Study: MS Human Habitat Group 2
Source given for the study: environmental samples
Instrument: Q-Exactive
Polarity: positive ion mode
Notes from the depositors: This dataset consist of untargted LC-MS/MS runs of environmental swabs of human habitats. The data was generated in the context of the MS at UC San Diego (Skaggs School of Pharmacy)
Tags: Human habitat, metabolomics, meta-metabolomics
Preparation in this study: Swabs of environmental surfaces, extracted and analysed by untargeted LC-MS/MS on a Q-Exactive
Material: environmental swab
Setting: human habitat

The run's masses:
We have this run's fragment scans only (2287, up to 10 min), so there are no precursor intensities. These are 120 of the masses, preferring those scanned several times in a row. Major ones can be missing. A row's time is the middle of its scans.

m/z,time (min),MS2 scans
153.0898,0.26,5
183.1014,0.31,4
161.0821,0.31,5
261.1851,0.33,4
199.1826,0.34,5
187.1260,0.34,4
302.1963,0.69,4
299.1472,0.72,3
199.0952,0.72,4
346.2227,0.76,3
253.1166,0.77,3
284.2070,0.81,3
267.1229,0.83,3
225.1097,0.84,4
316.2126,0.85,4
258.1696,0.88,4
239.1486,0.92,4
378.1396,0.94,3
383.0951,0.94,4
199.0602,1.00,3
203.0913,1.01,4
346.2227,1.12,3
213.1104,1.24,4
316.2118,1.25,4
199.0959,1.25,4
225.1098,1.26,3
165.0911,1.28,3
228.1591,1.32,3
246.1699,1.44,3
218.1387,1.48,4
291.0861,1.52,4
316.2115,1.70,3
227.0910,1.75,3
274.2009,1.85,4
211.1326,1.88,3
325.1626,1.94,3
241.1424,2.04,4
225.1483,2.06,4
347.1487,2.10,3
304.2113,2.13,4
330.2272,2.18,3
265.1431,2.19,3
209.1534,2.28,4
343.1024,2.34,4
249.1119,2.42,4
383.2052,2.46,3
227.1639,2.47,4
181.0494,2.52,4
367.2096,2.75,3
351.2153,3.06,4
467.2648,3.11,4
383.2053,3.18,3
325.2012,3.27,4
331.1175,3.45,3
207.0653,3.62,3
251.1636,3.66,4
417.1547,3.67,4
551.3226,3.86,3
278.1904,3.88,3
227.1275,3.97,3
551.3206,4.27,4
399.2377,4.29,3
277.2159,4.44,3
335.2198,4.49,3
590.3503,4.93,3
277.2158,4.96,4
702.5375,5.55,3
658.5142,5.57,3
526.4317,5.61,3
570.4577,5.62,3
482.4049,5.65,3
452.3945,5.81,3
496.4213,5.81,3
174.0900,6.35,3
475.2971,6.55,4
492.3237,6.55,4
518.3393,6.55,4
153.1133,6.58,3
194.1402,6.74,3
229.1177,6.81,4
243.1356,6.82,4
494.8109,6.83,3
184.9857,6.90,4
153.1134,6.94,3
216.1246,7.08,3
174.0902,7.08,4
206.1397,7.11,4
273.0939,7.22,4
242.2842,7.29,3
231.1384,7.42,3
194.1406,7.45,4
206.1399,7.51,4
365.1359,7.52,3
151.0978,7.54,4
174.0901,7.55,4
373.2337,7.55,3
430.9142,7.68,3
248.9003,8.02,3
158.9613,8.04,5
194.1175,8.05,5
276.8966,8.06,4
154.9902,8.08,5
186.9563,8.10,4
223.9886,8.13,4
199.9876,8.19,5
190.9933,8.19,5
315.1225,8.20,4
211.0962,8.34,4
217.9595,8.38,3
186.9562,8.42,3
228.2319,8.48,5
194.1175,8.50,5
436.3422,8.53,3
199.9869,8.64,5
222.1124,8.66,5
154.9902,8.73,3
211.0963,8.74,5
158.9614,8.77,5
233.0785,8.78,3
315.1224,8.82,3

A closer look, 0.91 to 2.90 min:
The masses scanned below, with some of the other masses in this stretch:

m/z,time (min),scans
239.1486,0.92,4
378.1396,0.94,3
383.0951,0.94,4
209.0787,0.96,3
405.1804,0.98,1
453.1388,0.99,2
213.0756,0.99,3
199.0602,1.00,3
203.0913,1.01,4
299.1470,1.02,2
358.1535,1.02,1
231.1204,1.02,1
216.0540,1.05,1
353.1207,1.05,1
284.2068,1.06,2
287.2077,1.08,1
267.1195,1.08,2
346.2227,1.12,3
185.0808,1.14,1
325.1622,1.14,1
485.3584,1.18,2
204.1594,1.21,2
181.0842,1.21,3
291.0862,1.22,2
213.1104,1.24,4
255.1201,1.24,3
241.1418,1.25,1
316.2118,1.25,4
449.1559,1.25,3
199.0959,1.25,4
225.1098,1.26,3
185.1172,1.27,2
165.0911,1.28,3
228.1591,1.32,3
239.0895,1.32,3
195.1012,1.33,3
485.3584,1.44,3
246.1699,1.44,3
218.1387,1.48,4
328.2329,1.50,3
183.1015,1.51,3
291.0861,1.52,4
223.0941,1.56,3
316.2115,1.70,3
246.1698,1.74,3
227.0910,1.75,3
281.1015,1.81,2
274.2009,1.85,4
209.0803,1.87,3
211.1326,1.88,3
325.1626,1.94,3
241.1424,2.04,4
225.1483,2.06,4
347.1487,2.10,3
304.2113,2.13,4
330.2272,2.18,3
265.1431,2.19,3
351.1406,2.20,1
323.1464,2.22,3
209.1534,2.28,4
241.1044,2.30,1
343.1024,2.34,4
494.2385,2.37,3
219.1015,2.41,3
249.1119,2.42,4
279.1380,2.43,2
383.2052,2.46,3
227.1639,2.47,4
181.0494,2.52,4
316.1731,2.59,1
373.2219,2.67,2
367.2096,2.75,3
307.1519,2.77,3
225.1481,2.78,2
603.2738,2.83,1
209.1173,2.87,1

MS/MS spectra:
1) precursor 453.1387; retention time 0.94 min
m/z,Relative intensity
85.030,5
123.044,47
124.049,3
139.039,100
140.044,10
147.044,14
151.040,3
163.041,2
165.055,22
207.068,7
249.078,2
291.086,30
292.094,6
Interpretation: [M+H]+ of C21H24O11; a weak lead is Catechin 7-O-glucopyranoside, OCC1OC(Oc2cc(O)c3c(c2)OC(c2ccc(O)c(O)c2)C(O)C3)C(O)C(O)C1O or something close to it. Confidence 0.50.
Annotated peaks:
123.044: C7H7O2+
139.039: C7H7O3+
147.044: C9H7O2+
165.055: C9H9O3+
291.086: C15H15O6+

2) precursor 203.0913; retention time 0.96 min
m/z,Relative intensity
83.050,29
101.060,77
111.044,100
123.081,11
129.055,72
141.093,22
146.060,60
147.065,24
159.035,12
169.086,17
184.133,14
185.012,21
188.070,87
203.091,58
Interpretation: Best ion formula, uncertain: C9H15O5+. Confidence 0.62.
Annotated peaks:
83.050: C5H7O+
101.060: C5H9O2+
111.044: C6H7O2+
129.055: C6H9O3+
203.091: C9H15O5+ (precursor)

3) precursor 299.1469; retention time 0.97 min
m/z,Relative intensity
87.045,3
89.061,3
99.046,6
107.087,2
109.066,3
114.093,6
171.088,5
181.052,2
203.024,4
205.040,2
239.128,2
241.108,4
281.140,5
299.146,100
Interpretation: Fragments with one fitting formula: 171.088 C6H11N4O2+. Formula: undetermined. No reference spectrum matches.

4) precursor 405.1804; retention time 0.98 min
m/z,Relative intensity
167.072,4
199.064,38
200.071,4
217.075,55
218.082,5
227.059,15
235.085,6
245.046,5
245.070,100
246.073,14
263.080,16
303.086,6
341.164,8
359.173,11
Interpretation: Tentative formulas, best first: C16H29N4O6S+, score 0.17. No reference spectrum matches.

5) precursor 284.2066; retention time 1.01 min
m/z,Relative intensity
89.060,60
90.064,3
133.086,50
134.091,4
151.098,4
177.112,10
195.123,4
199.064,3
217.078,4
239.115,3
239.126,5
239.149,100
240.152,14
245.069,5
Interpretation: C12H30NO6+; most likely C12H26O6 as [M+NH4]+. No structure assigned. A better scan would help confirm this. Confidence 0.71.
Annotated peaks:
89.060: C4H9O2+
133.086: C6H13O3+
239.149: C10H23O6+

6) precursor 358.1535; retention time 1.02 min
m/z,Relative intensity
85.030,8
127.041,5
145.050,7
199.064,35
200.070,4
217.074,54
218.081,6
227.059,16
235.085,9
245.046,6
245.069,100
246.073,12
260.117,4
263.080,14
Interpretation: Formula: undetermined. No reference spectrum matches.

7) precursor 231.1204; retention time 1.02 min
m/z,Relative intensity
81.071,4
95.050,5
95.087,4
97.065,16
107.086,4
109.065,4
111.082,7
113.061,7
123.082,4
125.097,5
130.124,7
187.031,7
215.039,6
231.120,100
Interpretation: Best ion formula, uncertain: C9H20NaO5+. Another ion of the same compound would help confirm this.

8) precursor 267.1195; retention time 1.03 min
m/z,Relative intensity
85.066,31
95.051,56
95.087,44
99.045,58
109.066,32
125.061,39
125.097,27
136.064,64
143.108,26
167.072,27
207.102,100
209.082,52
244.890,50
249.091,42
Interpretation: Fragments with one fitting formula: 109.066 C7H9O+, 85.066 C5H9O+. Formula: undetermined. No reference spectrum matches.

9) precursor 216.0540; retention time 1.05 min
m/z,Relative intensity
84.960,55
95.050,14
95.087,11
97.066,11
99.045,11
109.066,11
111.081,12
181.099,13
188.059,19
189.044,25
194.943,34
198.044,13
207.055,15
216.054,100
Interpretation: Losses from the precursor: H2O to 198.044, HCN to 189.044, CO to 188.059. Fragments with one fitting formula: 111.081 C7H11O+, 95.050 C6H7O+. Formula: undetermined. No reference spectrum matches.

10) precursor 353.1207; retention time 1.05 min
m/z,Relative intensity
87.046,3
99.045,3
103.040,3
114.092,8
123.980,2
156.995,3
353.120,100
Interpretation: The ion is C15H22NaO8+. Another ion of the same compound would help confirm this.

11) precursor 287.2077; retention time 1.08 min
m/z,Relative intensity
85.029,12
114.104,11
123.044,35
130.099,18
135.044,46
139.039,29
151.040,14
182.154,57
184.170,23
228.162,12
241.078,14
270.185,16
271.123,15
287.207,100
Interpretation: Best ion formula, uncertain: C13H27N4O3+. Confidence 0.57.
Annotated peaks:
85.029: C4H5O2+
123.044: C7H7O2+
135.044: C8H7O2+
139.039: C7H7O3+
182.154: C11H20NO+
184.170: C11H22NO+
287.207: C13H27N4O3+ (precursor)

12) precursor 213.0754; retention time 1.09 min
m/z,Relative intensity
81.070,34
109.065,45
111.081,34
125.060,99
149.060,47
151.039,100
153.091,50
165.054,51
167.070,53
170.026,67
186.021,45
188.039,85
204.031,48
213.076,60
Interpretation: C10H13O5+; most likely C10H12O5 as [M+H]+. No structure assigned.

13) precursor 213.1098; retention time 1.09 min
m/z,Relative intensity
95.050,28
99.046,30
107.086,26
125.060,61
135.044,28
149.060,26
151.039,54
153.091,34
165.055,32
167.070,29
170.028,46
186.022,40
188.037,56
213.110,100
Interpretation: Best ion formula, uncertain: C9H18NaO4+. Some main peaks are unassigned, so the spectrum may be mixed.

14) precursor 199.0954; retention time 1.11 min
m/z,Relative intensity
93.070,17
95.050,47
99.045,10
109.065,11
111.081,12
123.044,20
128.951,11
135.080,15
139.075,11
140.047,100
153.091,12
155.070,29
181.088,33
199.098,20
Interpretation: C10H15O4+; most likely C10H14O4 as [M+H]+. No structure assigned. A better scan would help confirm this. Confidence 0.78.
Annotated peaks:
93.070: C7H9+
95.050: C6H7O+
99.045: C5H7O2+
109.065: C7H9O+
111.081: C7H11O+
123.044: C7H7O2+
139.075: C8H11O2+
140.047: C7H8O3+•
153.091: C9H13O2+
155.070: C8H11O3+
199.098: C10H15O4+ (precursor)

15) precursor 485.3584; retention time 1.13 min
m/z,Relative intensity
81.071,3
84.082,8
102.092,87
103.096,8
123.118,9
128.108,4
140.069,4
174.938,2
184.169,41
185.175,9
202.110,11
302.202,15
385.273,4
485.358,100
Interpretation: [M+H]+ of C26H48N2O6; best candidate, uncertain: CC1(C)CC(OC(=O)CCC(=O)OC2CC(C)(C)N(CCO)C(C)(C)C2)CC(C)(C)N1CCO. A better scan would help confirm this. Confidence 0.67.
Annotated peaks:
102.092: C5H12NO+
128.108: C7H14NO+
184.169: C11H22NO+
202.110: C12H14N2O+•
385.273: C25H37O3+
485.358: C26H49N2O6+ (precursor)
Ranked candidates for C26H48N2O6 [M+H]+:
CC1(C)CC(OC(=O)CCC(=O)OC2CC(C)(C)N(CCO)C(C)(C)C2)CC(C)(C)N1CCO 0.67
CCON1C(C)(C)CC(OC(=O)CCC(=O)OC2CC(C)(C)N(OCC)C(C)(C)C2)CC1(C)C 0.04
something else 0.29

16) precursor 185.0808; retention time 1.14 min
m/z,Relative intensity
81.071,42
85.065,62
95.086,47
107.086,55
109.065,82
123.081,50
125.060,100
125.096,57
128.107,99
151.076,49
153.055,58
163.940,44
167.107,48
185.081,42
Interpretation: C9H13O4+; most likely C9H12O4 as [M+H]+. No structure assigned. Confidence 0.84.
Annotated peaks:
85.065: C5H9O+
95.086: C7H11+
107.086: C8H11+
109.065: C7H9O+
125.060: C7H9O2+
153.055: C8H9O3+
185.081: C9H13O4+ (precursor)

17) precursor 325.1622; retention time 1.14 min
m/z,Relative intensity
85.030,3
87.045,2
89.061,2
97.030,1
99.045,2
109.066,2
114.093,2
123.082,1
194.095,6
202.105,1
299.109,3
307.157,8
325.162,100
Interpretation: Best ion formula, uncertain: C15H26NaO6+. This spectrum alone may not be enough to confirm it.

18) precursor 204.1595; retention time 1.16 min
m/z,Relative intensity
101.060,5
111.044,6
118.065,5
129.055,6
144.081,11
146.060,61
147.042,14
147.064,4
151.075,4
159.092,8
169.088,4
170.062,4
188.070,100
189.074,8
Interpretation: Best ion formula, uncertain: C10H22NO3+. This spectrum alone may not be enough to confirm it. Some main peaks are unassigned, so the spectrum may be mixed.

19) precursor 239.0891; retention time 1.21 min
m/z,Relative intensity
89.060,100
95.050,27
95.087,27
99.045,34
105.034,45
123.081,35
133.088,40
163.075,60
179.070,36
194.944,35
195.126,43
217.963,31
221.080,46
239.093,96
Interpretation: Losses from the precursor: H2O to 221.080. Fragments with one fitting formula: 99.045 C5H7O2+, 89.060 C4H9O2+. Commonly read as 89.060 (polyethylene glycol unit), though other structures fit. Tentative formulas, best first: C6H16N4O4P+, score 0.11. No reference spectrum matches.

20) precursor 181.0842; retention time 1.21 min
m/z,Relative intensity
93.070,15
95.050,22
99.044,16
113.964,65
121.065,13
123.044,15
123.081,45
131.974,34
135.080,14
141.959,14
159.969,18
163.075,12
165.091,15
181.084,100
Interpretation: Best ion formula, uncertain: C8H14NaO3+. This spectrum alone may not be enough to confirm it.

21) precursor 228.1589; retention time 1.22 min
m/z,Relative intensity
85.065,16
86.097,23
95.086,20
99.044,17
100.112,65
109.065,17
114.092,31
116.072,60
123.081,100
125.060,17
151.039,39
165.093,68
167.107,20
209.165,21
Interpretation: The ion is C12H22NO3+.

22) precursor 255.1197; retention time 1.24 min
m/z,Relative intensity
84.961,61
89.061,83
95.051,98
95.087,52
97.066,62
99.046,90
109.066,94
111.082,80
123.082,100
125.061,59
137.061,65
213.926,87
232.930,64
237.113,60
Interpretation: Formula: undetermined. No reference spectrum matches.

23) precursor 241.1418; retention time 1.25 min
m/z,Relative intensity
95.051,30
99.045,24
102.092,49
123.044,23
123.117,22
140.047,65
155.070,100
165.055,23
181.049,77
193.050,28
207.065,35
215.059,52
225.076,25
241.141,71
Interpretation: Fragments with one fitting formula: 123.117 C9H15+, 123.044 C7H7O2+, 102.092 C5H12NO+. Formula: undetermined. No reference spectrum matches.

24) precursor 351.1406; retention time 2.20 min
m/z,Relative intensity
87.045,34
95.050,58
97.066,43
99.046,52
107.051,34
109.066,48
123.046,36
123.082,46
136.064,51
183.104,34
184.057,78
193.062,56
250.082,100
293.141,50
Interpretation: Fragments with one fitting formula: 95.050 C6H7O+. Formula: undetermined. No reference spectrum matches.

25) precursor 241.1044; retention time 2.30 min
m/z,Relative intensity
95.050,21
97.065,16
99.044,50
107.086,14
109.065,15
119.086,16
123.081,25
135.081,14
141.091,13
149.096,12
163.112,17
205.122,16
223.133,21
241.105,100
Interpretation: Best ion formula, uncertain: C10H18NaO5+. Confidence 0.58.
Annotated peaks:
95.050: C6H7O+
97.065: C6H9O+
99.044: C5H7O2+
107.086: C8H11+
109.065: C7H9O+
119.086: C9H11+
141.091: C8H13O2+
149.096: C10H13O+
241.105: C10H18NaO5+ (precursor)

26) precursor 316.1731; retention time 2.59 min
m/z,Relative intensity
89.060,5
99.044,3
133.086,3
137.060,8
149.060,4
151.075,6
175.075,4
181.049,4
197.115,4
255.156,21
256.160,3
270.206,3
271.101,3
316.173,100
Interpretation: Fragments with one fitting formula: 99.044 C5H7O2+, 89.060 C4H9O2+. Commonly read as 89.060 (polyethylene glycol unit), though other structures fit. Formula: undetermined. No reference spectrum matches.

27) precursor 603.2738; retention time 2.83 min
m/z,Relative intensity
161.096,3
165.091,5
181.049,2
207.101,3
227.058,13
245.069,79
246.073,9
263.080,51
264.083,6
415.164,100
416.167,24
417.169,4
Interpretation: Tentative formulas, best first: C31H43N2O8S+, score 0.15. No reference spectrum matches.

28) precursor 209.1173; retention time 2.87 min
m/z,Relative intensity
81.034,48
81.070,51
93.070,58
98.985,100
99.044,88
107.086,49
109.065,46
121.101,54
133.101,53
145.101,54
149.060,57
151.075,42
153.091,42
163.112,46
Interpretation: The ion is C12H17O3+. Confidence 1.00.
Annotated peaks:
81.034: C5H5O+
81.070: C6H9+
93.070: C7H9+
99.044: C5H7O2+
107.086: C8H11+
109.065: C7H9O+
121.101: C9H13+
133.101: C10H13+
145.101: C11H13+
149.060: C9H9O2+
151.075: C9H11O2+
153.091: C9H13O2+
163.112: C11H15O+

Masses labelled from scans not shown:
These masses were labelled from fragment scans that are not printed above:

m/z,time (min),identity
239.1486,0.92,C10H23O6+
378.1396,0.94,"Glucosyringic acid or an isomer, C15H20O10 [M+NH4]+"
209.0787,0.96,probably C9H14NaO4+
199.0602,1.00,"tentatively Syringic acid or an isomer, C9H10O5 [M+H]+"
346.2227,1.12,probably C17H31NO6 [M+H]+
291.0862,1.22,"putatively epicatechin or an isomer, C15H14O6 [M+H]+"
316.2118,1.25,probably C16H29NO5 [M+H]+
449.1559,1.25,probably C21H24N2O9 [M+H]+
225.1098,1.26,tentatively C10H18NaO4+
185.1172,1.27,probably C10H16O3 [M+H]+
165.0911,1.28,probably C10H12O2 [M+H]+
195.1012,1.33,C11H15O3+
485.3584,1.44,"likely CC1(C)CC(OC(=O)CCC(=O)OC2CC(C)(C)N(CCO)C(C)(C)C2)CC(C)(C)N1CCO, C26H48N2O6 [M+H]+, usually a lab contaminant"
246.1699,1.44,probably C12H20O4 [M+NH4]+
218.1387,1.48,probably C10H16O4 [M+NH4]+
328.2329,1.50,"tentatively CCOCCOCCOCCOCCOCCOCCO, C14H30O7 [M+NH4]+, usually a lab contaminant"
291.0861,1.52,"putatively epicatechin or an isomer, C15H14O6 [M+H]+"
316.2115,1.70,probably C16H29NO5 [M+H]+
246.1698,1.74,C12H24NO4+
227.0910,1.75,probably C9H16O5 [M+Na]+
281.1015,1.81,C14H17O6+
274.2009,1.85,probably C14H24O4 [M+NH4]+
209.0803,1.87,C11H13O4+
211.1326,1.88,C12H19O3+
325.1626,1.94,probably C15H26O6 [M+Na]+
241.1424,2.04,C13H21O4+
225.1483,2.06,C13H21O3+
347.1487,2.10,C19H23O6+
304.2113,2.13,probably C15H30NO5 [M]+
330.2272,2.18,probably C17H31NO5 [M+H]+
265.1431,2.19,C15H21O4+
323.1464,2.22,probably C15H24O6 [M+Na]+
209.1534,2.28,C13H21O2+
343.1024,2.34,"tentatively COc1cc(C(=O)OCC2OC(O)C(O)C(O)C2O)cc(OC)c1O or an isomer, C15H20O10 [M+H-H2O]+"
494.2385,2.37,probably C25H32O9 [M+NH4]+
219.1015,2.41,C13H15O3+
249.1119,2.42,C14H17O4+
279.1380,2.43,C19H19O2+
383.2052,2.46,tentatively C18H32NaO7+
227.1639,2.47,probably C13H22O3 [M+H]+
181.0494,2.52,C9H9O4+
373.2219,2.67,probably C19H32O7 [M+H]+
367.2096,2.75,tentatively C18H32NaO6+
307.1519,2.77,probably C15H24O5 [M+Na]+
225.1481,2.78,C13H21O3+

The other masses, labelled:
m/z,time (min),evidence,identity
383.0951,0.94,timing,probably [M+Na]+ of the molecule that gives 378.1396 (Glucosyringic acid or an isomer)
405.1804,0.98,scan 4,no label
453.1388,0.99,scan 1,"tentatively Catechin 7-O-glucopyranoside or an isomer, C21H24O11 [M+H]+"
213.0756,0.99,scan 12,probably C10H12O5 [M+H]+
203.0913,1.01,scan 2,tentatively C9H15O5+
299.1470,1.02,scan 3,no label
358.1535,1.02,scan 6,no label
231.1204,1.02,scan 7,tentatively C9H20NaO5+
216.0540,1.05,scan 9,no label
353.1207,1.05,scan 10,probably C15H22NaO8+
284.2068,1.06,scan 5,probably C12H26O6 [M+NH4]+
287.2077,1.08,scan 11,tentatively C13H27N4O3+
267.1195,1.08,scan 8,no label
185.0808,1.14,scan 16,probably C9H12O4 [M+H]+
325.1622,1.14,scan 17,tentatively C15H26NaO6+
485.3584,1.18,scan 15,"tentatively CC1(C)CC(OC(=O)CCC(=O)OC2CC(C)(C)N(CCO)C(C)(C)C2)CC(C)(C)N1CCO, C26H48N2O6 [M+H]+, usually a lab contaminant"
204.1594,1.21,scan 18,tentatively C10H22NO3+ (the spectrum may be mixed)
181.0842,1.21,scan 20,tentatively C8H14NaO3+
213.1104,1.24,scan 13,tentatively C9H18NaO4+ (the spectrum may be mixed)
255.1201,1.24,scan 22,no label
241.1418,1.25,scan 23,no label
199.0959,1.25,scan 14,probably C10H14O4 [M+H]+
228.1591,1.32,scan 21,probably C12H22NO3+
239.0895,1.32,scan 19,no label
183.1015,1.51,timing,probably [M+H-H2O]+ of the molecule that gives 218.1387 (C10H16O4)
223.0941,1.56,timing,probably [M+Na]+ of the molecule that gives 218.1387 (C10H16O4)
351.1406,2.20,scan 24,no label
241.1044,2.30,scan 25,tentatively C10H18NaO5+
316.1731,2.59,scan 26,no label
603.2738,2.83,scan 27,no label
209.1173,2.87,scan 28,C12H17O3+

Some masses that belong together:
- At 0.94 min, 2 masses probably come from one molecule, Glucosyringic acid or an isomer (C15H20O10): 378.1396 [M+NH4]+ and 383.0951 [M+Na]+.
- At 1.48 min, 3 masses probably come from one molecule, C10H16O4: 218.1387 [M+NH4]+, 223.0941 [M+Na]+ and 183.1015 [M+H-H2O]+.